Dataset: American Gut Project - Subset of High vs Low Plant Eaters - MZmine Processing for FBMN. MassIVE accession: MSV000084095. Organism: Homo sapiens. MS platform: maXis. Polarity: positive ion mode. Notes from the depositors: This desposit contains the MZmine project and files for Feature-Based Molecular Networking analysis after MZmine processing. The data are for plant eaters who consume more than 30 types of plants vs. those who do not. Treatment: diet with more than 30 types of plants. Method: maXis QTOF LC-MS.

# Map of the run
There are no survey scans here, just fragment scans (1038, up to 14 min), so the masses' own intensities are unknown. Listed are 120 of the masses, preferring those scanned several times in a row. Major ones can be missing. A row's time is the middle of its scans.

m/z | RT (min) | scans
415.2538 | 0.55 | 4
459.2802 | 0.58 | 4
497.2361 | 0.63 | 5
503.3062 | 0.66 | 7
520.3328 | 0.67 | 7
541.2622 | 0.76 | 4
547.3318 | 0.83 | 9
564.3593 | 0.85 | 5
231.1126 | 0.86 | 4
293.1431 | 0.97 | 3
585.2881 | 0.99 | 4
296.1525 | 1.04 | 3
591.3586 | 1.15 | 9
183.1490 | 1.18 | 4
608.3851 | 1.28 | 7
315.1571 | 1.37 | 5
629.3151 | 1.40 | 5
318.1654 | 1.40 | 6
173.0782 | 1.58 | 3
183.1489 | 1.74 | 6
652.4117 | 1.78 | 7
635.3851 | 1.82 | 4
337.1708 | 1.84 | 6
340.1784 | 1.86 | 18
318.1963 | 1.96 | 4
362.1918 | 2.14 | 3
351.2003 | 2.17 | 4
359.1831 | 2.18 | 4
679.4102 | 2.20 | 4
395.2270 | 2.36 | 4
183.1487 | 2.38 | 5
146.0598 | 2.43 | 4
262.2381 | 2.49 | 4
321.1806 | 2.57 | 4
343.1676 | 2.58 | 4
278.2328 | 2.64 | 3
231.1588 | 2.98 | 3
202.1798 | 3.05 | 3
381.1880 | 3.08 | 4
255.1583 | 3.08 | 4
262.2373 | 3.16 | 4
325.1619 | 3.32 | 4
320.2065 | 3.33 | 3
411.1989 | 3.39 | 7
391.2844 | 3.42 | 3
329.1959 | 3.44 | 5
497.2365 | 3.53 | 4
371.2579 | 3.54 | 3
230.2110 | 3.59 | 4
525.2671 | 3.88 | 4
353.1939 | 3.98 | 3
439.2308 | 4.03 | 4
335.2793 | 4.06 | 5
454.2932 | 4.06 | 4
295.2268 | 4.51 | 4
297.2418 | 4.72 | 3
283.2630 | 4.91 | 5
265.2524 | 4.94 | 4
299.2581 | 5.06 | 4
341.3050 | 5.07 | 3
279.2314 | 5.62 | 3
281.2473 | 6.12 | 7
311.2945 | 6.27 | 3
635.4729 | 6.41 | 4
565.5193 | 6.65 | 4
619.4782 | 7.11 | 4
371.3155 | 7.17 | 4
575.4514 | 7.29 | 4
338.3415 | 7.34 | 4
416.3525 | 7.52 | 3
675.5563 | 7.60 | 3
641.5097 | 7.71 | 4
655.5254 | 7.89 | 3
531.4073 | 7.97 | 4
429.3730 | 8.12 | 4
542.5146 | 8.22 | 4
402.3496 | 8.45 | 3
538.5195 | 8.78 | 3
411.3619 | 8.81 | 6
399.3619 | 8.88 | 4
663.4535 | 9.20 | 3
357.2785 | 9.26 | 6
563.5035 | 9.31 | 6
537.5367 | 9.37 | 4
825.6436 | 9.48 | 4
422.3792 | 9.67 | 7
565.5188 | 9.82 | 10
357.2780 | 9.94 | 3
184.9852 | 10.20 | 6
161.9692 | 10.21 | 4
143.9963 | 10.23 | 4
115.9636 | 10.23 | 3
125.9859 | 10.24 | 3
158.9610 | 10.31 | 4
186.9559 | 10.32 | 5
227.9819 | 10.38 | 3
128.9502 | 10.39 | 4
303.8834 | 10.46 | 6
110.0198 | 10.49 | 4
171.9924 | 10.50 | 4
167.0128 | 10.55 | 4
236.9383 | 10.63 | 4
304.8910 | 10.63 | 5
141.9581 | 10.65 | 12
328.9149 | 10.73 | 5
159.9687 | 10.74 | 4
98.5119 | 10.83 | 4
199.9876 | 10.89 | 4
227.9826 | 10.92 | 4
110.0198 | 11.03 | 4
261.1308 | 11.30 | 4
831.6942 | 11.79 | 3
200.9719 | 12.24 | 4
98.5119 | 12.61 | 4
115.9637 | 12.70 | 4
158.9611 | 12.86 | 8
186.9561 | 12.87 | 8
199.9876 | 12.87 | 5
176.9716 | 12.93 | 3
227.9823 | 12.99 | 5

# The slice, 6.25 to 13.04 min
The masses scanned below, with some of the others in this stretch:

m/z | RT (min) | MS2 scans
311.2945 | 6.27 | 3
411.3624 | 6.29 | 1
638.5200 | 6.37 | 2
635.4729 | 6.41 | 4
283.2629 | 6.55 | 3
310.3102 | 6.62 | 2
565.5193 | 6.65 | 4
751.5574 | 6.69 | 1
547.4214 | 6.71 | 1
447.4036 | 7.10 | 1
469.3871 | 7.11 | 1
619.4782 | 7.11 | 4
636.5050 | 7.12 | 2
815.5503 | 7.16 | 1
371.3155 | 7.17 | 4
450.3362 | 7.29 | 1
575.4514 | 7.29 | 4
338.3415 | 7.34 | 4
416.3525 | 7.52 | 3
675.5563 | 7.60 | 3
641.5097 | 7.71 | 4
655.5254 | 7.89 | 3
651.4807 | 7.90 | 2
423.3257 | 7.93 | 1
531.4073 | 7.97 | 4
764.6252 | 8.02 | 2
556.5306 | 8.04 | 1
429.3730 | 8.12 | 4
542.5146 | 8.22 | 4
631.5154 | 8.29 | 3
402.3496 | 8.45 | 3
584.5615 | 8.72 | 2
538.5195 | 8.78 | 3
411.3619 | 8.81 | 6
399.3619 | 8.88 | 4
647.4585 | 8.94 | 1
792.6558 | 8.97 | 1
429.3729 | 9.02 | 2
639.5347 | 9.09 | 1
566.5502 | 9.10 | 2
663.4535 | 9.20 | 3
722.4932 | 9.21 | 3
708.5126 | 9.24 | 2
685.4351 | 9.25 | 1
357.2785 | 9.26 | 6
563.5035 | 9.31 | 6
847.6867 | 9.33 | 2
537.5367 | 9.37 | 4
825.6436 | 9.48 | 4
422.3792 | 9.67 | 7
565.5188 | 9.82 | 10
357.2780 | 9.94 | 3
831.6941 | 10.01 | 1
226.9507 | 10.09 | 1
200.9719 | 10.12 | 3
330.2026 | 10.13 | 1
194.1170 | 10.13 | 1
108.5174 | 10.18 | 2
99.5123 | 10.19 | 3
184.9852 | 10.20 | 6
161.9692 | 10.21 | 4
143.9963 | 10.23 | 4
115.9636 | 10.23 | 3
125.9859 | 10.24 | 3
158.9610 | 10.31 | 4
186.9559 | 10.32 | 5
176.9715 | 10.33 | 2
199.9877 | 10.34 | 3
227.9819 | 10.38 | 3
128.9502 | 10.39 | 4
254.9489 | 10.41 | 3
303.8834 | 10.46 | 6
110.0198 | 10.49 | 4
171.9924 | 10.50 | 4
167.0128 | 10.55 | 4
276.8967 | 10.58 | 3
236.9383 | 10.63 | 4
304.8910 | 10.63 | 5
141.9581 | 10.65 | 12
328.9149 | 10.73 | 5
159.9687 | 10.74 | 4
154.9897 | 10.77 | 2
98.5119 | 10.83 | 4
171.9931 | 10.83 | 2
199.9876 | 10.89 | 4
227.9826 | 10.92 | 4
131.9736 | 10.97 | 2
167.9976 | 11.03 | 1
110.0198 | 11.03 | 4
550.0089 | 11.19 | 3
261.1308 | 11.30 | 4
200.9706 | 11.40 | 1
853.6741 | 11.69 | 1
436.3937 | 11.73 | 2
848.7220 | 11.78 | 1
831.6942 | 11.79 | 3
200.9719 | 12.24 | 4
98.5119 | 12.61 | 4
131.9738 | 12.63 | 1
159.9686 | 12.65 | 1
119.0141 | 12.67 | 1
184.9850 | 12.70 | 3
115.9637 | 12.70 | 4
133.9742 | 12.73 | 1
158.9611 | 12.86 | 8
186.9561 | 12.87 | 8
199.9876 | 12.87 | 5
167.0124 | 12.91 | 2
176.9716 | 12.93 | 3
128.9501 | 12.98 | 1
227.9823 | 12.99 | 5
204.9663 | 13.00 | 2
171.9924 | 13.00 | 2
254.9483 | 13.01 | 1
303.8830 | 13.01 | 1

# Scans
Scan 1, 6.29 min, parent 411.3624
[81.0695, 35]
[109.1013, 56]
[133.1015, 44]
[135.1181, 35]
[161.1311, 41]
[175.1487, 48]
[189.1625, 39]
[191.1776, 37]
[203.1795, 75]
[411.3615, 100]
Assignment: Likely formula C29H46O ([M+H]+, ion C29H47O+).
Fragment ions:
- 81.0695 = C6H9+
- 109.1013 = C8H13+
- 133.1015 = C10H13+
- 161.1311 = C12H17+
- 189.1625 = C14H21+
- 203.1795 = C15H23+
- 411.3615 = C29H47O+ precursor
Candidates for C29H46O [M+H]+, with the chance of each:
- CC1(C)CCC2CCC3(C)C(=CCC4C5(C)CCC(=O)C(C)(C)C5CCC43C)C2C1, p=29%
- CC1CCC2(C)CCC3(C)C(=CCC4C5(C)CCC(=O)C(C)C5CCC43C)C2C1C, p=3%
- not listed, p=68%

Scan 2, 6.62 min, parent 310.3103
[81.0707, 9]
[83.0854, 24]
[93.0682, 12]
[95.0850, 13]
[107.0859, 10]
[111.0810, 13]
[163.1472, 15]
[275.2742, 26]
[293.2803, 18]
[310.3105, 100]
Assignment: Ion formula C20H40NO+; adduct and structure open.

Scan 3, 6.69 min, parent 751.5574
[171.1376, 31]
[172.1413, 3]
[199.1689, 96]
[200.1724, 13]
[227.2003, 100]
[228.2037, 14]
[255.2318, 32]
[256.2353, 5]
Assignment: Low-mass fragments fit 171.1376 C10H19O2+. Ranked ion formulas (unconfirmed): C40H79O12+ 0.31; C41H75N4O8+ 0.24. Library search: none.

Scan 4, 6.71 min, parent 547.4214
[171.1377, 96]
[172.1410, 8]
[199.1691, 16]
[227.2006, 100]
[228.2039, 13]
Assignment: Tentatively CCCCCCCCCCCC(=O)OCCOCCOCCOCCOCCOC(=O)CCCCCCC or a related isomer (C30H58O8, [M+H]+).
Fragment ions:
- 171.1377 = C10H19O2+
- 199.1691 = C12H23O2+
- 227.2006 = C14H27O2+

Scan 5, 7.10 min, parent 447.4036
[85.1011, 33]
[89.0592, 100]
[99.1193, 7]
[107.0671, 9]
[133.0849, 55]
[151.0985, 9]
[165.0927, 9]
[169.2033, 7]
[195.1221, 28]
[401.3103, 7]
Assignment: Tentative composition C26H55O5+.
Fragment ions:
- 85.1011 = C6H13+
- 195.1221 = C8H19O5+
Candidates for C26H54O5 [M+H]+, with the chance of each:
- 2-[2-[2-(2-octadecoxyethoxy)ethoxy]ethoxy]ethanol, CCCCCCCCCCCCCCCCCCOCCOCCOCCOCCO, p=22%
- not listed, p=78%

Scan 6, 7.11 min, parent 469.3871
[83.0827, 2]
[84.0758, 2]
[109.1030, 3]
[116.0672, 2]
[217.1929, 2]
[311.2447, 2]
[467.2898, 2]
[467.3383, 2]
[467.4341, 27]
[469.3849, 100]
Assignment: No confident formula. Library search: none.

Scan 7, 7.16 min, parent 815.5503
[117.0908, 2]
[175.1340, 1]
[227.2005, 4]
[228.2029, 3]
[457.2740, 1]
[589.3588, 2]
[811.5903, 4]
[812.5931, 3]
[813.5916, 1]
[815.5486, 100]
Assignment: Low-mass fragments fit 117.0908 C6H13O2+. No confident formula. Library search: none.

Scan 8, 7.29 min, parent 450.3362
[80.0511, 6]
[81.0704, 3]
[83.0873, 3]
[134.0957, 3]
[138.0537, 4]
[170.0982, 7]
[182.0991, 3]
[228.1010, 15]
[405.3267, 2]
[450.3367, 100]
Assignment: Low-mass fragments fit 134.0957 C9H12N+. No confident formula. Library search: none.

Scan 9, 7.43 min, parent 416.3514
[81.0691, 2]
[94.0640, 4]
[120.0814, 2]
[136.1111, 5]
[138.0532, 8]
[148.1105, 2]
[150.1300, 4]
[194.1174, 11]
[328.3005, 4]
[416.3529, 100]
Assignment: Tentative composition C27H46NO2+.

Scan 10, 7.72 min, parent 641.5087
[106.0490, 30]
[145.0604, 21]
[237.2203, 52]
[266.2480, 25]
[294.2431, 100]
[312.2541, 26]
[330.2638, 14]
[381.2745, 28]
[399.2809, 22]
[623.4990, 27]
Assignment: Ion formula C36H69N2O7+; adduct and structure open.
Fragment ions:
- 106.0490 = C3H8NO3+
- 145.0604 = C5H9N2O3+
- 237.2203 = C16H29O+
- 312.2541 = C21H32N2+•
- 330.2638 = C18H36NO4+
- 381.2745 = C21H37N2O4+
- 623.4990 = C36H67N2O6+ loss of H2O

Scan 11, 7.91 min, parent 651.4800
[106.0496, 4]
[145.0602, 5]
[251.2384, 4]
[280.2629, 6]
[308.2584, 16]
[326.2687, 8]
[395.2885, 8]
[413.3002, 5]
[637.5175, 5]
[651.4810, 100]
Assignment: Low-mass fragments fit 145.0602 C5H9N2O3+, 106.0496 C3H8NO3+. No confident formula. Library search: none.

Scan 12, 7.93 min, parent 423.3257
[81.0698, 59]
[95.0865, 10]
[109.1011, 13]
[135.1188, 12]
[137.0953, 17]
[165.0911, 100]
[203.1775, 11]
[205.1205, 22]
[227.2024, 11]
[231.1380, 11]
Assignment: Likely formula C29H44O3 ([M+H-H2O]+, ion C29H43O2+). This scan alone may not settle the call.
Fragment ions:
- 81.0698 = C6H9+
- 109.1011 = C8H13+
- 137.0953 = C9H13O+
- 165.0911 = C10H13O2+
- 231.1380 = C15H19O2+
Candidates, with the chance of each:
- Vatiquinone, CC(C)=CCCC(C)=CCCC(C)=CCCC(C)(O)CCC1=C(C)C(=O)C(C)=C(C)C1=O as [M+H-H2O]+, p=38%
- C=CC1CC(=O)C(CC=C(C)CCC=C(C)CCC=C(C)CCC=C(C)C)=C(C)C1=O as [M+H]+, p=3%
- not listed, p=59%

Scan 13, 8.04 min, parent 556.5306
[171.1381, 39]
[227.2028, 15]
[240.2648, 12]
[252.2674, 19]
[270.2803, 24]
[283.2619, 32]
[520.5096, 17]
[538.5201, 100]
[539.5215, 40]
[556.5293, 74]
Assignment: Tentative composition C34H70NO4+. This scan alone may not settle the call.

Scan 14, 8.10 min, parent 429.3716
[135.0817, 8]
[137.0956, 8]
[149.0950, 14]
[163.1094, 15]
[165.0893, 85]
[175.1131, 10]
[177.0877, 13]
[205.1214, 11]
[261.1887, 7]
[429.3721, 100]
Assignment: Ion formula C29H49O2+; adduct and structure open. This scan alone may not settle the call.

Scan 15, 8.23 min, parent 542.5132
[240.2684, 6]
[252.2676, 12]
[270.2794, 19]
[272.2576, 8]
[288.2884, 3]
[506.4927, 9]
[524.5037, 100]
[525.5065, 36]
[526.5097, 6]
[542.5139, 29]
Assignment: Ion formula C33H68NO4+; adduct and structure open.

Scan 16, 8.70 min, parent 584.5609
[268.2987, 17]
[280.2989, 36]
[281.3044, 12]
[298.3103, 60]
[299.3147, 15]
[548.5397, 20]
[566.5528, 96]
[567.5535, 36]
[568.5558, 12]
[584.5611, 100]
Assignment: Ion formula C36H74NO4+; adduct and structure open. This scan alone may not settle the call.

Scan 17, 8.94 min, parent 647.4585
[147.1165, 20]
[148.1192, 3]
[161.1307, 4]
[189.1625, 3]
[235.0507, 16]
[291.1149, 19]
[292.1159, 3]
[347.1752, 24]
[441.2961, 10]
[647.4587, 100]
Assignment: Likely formula C42H63O3P ([M+H]+, ion C42H64O3P+). Class: Benzene and substituted derivatives. This scan alone may not settle the call.
Fragment ions:
- 147.1165 = C11H15+
- 189.1625 = C14H21+
- 235.0507 = C12H12O3P+
- 291.1149 = C23H15+
- 347.1752 = C20H28O3P+
- 647.4587 = C42H64O3P+ precursor

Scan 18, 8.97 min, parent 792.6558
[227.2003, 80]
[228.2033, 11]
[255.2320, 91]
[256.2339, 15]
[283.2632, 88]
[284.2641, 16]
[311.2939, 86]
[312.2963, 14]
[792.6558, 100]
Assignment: Tentative composition C44H90NO10+.

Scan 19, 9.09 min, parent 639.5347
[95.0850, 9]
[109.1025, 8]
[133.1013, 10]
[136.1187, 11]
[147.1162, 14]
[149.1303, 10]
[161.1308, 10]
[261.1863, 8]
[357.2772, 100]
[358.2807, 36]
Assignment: Low-mass fragments fit 147.1162 C11H15+, 95.0850 C7H11+. No confident formula. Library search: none.

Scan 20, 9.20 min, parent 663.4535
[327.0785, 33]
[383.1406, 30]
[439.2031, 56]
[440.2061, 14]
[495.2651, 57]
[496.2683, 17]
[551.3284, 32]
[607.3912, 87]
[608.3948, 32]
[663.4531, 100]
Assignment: [M+H]+, C42H63O4P, CC(C)(C)c1cc(C(C)(C)C)ccc1OP(=O)(Oc1ccc(C(C)(C)C)cc1C(C)(C)C)Oc1ccc(C(C)(C)C)cc1C(C)(C)C, Tris(2,4-di-tert-butylphenyl)phosphate [level 2].
Fragment ions:
- 439.2031 = C26H32O4P+
- 495.2651 = C30H40O4P+
- 663.4531 = C42H64O4P+ precursor

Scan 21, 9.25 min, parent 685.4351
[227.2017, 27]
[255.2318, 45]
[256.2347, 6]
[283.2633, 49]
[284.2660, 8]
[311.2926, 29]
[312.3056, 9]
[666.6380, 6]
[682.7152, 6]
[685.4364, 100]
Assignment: Appears at about the same time as scan 20, and the two masses fit one molecule, C42H63O4P, as [M+H]+ there and [M+Na]+ here. The ion is then C42H63NaO4P+.

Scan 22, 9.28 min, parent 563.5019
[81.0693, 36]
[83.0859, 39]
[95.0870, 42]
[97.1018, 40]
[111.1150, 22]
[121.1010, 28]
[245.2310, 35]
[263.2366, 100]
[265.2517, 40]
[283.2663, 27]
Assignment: Tentative composition C36H67O4+. This scan alone may not settle the call.
Fragment ions:
- 81.0693 = C6H9+
- 83.0859 = C6H11+
- 97.1018 = C7H13+
- 121.1010 = C9H13+
- 263.2366 = C18H31O+
- 265.2517 = C18H33O+

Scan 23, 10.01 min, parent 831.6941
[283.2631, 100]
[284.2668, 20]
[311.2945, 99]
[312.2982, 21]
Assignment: Tentative composition C48H95O10+. Another ion of the same compound would help confirm this.

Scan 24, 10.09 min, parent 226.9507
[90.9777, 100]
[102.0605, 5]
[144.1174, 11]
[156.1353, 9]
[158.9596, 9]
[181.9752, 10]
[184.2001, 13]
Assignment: Reads as salt cluster ion.

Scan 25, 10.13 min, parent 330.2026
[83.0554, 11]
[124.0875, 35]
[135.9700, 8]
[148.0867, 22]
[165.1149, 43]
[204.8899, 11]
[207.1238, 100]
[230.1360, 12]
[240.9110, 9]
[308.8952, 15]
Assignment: No confident formula. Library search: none.

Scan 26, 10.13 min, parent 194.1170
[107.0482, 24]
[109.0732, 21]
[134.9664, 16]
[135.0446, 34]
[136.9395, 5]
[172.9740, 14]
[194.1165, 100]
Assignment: Ion formula C11H16NO2+; adduct and structure open. This scan alone may not settle the call.

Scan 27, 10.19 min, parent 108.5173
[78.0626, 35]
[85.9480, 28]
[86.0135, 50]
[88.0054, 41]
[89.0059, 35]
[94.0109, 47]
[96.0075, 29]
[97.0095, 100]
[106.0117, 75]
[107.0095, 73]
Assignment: No confident formula. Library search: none.

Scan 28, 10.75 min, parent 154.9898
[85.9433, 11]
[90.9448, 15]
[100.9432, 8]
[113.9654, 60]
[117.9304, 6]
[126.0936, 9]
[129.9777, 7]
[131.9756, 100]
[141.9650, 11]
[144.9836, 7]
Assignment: Reads as inorganic or metal-containing ion.

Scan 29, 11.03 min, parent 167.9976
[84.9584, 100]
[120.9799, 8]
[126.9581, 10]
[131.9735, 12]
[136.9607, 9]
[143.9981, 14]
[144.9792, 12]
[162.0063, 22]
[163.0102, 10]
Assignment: Reads as inorganic or metal-containing ion. This scan alone may not settle the call.

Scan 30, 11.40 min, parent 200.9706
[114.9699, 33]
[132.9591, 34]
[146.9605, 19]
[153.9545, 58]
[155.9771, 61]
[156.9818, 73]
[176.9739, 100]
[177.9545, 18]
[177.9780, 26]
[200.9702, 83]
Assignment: Reads as inorganic or metal-containing ion.

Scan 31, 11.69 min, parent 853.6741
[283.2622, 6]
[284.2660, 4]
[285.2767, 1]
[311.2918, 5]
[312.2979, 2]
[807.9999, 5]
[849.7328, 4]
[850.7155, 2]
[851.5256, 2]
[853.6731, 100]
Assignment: Tentative composition C48H94NaO10+. Another ion of the same compound would help confirm this.

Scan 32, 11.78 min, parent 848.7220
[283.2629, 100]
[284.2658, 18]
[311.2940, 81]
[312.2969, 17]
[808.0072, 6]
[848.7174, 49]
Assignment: Tentatively CCCCCCCCCCCCCCCCCC(=O)OCCOCCOCCOCCOCCOCCOCCOC(=O)CCCCCCCCCCCCCCC or a related isomer (C48H94O10, [M+NH4]+). Class: Glycerolipids.
Fragment ions:
- 283.2629 = C18H35O2+
- 311.2940 = C20H39O2+
- 848.7174 = C48H98NO10+ precursor

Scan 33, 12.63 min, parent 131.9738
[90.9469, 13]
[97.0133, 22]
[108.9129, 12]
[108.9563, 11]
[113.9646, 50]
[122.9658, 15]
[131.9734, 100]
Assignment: Reads as inorganic or metal-containing ion.

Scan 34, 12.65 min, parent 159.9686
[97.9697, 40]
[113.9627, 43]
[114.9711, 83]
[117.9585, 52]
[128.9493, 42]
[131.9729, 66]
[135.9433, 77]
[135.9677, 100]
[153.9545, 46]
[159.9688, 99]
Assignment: Reads as inorganic or metal-containing ion.

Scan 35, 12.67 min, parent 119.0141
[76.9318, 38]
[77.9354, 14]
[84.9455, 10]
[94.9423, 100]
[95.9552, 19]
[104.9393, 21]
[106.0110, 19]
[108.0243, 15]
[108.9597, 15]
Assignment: Reads as inorganic or metal-containing ion.

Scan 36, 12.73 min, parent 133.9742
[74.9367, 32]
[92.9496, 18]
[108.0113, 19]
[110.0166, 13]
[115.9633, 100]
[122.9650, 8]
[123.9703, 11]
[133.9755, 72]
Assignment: Reads as inorganic or metal-containing ion.

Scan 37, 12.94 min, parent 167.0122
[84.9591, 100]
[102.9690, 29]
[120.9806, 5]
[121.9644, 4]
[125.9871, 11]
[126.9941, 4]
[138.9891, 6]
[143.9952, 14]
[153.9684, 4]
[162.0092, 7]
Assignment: Reads as inorganic or metal-containing ion.

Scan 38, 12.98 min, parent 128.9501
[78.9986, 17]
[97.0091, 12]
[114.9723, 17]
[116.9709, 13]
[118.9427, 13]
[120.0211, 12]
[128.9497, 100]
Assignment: Tentative composition C2H3Cl2O2+. This scan alone may not settle the call.

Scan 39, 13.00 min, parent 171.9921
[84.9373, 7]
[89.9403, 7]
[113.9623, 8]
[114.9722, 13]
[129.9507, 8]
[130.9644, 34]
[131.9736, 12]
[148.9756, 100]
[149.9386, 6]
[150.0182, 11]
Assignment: Reads as inorganic or metal-containing ion.

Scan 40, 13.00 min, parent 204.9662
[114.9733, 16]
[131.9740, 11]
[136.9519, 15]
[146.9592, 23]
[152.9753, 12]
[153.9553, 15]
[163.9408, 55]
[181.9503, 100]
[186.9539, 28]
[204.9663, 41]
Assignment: Reads as inorganic or metal-containing ion.

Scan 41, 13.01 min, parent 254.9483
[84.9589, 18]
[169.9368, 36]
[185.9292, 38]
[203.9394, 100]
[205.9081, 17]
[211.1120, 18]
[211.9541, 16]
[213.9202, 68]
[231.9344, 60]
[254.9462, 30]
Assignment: Reads as inorganic or metal-containing ion.

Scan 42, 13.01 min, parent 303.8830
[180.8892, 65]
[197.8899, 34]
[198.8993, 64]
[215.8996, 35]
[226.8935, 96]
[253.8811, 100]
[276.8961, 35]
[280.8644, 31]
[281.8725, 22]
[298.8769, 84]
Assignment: Reads as inorganic or metal-containing ion.

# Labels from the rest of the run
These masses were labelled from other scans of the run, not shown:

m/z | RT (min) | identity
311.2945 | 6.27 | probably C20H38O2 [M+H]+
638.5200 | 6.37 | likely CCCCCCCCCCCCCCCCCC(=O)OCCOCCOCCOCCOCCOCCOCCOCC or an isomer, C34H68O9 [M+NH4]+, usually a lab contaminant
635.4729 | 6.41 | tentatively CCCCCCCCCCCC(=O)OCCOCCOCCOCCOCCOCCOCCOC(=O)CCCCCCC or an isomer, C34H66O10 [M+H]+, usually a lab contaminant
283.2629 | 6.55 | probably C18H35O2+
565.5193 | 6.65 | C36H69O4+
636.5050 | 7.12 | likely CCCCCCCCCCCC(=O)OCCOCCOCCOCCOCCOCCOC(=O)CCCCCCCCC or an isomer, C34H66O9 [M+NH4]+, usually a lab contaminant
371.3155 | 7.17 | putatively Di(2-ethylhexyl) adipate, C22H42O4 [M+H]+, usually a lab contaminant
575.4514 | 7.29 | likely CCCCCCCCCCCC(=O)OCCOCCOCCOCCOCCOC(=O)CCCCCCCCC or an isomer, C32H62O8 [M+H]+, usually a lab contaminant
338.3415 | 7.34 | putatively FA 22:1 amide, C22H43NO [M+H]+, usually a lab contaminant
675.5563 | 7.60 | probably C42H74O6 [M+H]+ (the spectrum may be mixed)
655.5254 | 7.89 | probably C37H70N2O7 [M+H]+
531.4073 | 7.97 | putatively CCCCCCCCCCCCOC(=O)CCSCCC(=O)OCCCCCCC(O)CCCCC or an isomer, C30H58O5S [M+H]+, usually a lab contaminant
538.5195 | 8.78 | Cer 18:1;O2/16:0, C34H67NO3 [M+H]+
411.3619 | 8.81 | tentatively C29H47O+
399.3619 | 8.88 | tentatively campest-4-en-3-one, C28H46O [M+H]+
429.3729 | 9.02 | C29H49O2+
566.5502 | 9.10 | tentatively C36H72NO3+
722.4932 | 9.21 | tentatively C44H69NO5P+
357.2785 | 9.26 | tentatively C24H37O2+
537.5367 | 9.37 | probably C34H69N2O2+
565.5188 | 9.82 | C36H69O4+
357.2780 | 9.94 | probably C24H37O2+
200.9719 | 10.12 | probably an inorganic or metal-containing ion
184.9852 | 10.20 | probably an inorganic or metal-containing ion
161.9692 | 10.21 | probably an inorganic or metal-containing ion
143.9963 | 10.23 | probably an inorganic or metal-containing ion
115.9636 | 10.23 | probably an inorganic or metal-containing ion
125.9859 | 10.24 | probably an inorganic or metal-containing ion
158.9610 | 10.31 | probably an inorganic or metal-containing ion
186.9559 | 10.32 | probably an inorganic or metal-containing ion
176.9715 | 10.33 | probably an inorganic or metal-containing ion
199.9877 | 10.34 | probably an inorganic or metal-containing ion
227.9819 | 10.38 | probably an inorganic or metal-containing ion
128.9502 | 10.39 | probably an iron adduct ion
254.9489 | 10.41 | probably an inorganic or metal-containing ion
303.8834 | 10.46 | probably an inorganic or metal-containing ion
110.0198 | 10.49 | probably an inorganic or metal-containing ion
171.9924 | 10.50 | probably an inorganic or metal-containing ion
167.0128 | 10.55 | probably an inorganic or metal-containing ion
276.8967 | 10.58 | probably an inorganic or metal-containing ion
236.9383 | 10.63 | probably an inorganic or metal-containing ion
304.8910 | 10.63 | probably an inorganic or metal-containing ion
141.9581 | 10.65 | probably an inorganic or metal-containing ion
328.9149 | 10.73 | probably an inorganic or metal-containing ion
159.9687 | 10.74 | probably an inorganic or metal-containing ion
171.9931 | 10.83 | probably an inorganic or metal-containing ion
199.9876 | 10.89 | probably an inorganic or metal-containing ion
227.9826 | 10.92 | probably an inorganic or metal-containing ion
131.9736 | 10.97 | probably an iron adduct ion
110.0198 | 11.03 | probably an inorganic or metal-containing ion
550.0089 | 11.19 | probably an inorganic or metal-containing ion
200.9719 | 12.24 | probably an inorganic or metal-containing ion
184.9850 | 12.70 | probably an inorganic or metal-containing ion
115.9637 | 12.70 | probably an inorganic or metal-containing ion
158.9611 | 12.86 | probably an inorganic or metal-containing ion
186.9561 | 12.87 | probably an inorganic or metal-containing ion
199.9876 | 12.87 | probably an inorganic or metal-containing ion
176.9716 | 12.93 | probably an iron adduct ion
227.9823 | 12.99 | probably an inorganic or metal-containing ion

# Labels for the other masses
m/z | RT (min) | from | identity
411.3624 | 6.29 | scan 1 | probably C29H46O [M+H]+
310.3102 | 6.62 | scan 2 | probably C20H40NO+
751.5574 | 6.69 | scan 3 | unknown
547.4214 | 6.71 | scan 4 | tentatively CCCCCCCCCCCC(=O)OCCOCCOCCOCCOCCOC(=O)CCCCCCC or an isomer, C30H58O8 [M+H]+, usually a lab contaminant
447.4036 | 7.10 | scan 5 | tentatively C26H55O5+
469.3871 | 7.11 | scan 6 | unknown
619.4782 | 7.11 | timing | probably [M+H]+ of the molecule that gives 636.5050 (C34H66O9), usually a lab contaminant
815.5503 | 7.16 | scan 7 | unknown
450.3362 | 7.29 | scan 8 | unknown
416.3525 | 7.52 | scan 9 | tentatively C27H46NO2+
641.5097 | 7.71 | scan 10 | C36H69N2O7+
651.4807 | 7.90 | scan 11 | unknown
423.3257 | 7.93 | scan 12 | probably C29H44O3 [M+H-H2O]+
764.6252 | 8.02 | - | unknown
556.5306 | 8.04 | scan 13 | tentatively C34H70NO4+
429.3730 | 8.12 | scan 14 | probably C29H49O2+
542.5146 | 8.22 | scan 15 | probably C33H68NO4+
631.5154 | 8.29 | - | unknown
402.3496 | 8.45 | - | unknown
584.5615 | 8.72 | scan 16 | probably C36H74NO4+
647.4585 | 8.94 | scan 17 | probably C42H63O3P [M+H]+
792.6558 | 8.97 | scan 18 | tentatively C44H90NO10+
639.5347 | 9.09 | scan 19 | unknown
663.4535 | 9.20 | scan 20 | putatively Tris(2,4-di-tert-butylphenyl)phosphate, C42H63O4P [M+H]+, usually a lab contaminant
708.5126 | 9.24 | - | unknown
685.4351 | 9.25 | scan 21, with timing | probably [M+Na]+ of the molecule that gives 663.4535 (putatively Tris(2,4-di-tert-butylphenyl)phosphate), usually a lab contaminant
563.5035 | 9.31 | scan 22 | tentatively C36H67O4+
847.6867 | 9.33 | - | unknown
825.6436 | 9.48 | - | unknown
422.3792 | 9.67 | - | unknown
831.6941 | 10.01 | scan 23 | tentatively C48H95O10+
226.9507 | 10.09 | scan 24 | probably a salt cluster ion
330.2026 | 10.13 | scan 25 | unknown
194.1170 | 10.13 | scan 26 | probably C11H16NO2+
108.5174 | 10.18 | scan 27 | unknown
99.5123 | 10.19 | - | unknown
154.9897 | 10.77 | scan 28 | probably an inorganic or metal-containing ion
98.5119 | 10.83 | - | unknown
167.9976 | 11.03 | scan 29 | probably an inorganic or metal-containing ion
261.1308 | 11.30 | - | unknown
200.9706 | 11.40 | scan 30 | probably an inorganic or metal-containing ion
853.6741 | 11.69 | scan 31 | tentatively C48H94NaO10+
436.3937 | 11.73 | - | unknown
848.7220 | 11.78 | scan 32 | tentatively CCCCCCCCCCCCCCCCCC(=O)OCCOCCOCCOCCOCCOCCOCCOC(=O)CCCCCCCCCCCCCCC or an isomer, C48H94O10 [M+NH4]+, usually a lab contaminant
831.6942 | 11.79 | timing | probably [M+H]+ of the molecule that gives 848.7220 (C48H94O10), usually a lab contaminant
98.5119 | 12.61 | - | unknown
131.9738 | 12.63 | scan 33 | probably an inorganic or metal-containing ion
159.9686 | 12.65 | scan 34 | probably an inorganic or metal-containing ion
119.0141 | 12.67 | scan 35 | probably an inorganic or metal-containing ion
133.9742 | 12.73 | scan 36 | probably an inorganic or metal-containing ion
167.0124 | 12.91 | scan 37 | probably an inorganic or metal-containing ion
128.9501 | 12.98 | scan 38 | tentatively C2H3Cl2O2+
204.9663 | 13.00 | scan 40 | probably an inorganic or metal-containing ion
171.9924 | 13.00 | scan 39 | probably an inorganic or metal-containing ion
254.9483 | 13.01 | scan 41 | probably an inorganic or metal-containing ion
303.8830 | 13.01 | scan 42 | probably an inorganic or metal-containing ion

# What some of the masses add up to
- At 7.12 min, 2 masses probably come from one molecule, likely CCCCCCCCCCCC(=O)OCCOCCOCCOCCOCCOCCOC(=O)CCCCCCCCC or an isomer (C34H66O9), usually a lab contaminant: 636.5050 [M+NH4]+ and 619.4782 [M+H]+.
- At 9.20 min, 2 masses probably come from one molecule, putatively Tris(2,4-di-tert-butylphenyl)phosphate (C42H63O4P), usually a lab contaminant: 663.4535 [M+H]+ and 685.4351 [M+Na]+.
- At 11.78 min, 2 masses probably come from one molecule, tentatively CCCCCCCCCCCCCCCCCC(=O)OCCOCCOCCOCCOCCOCCOCCOC(=O)CCCCCCCCCCCCCCC or an isomer (C48H94O10), usually a lab contaminant: 848.7220 [M+NH4]+ and 831.6942 [M+H]+.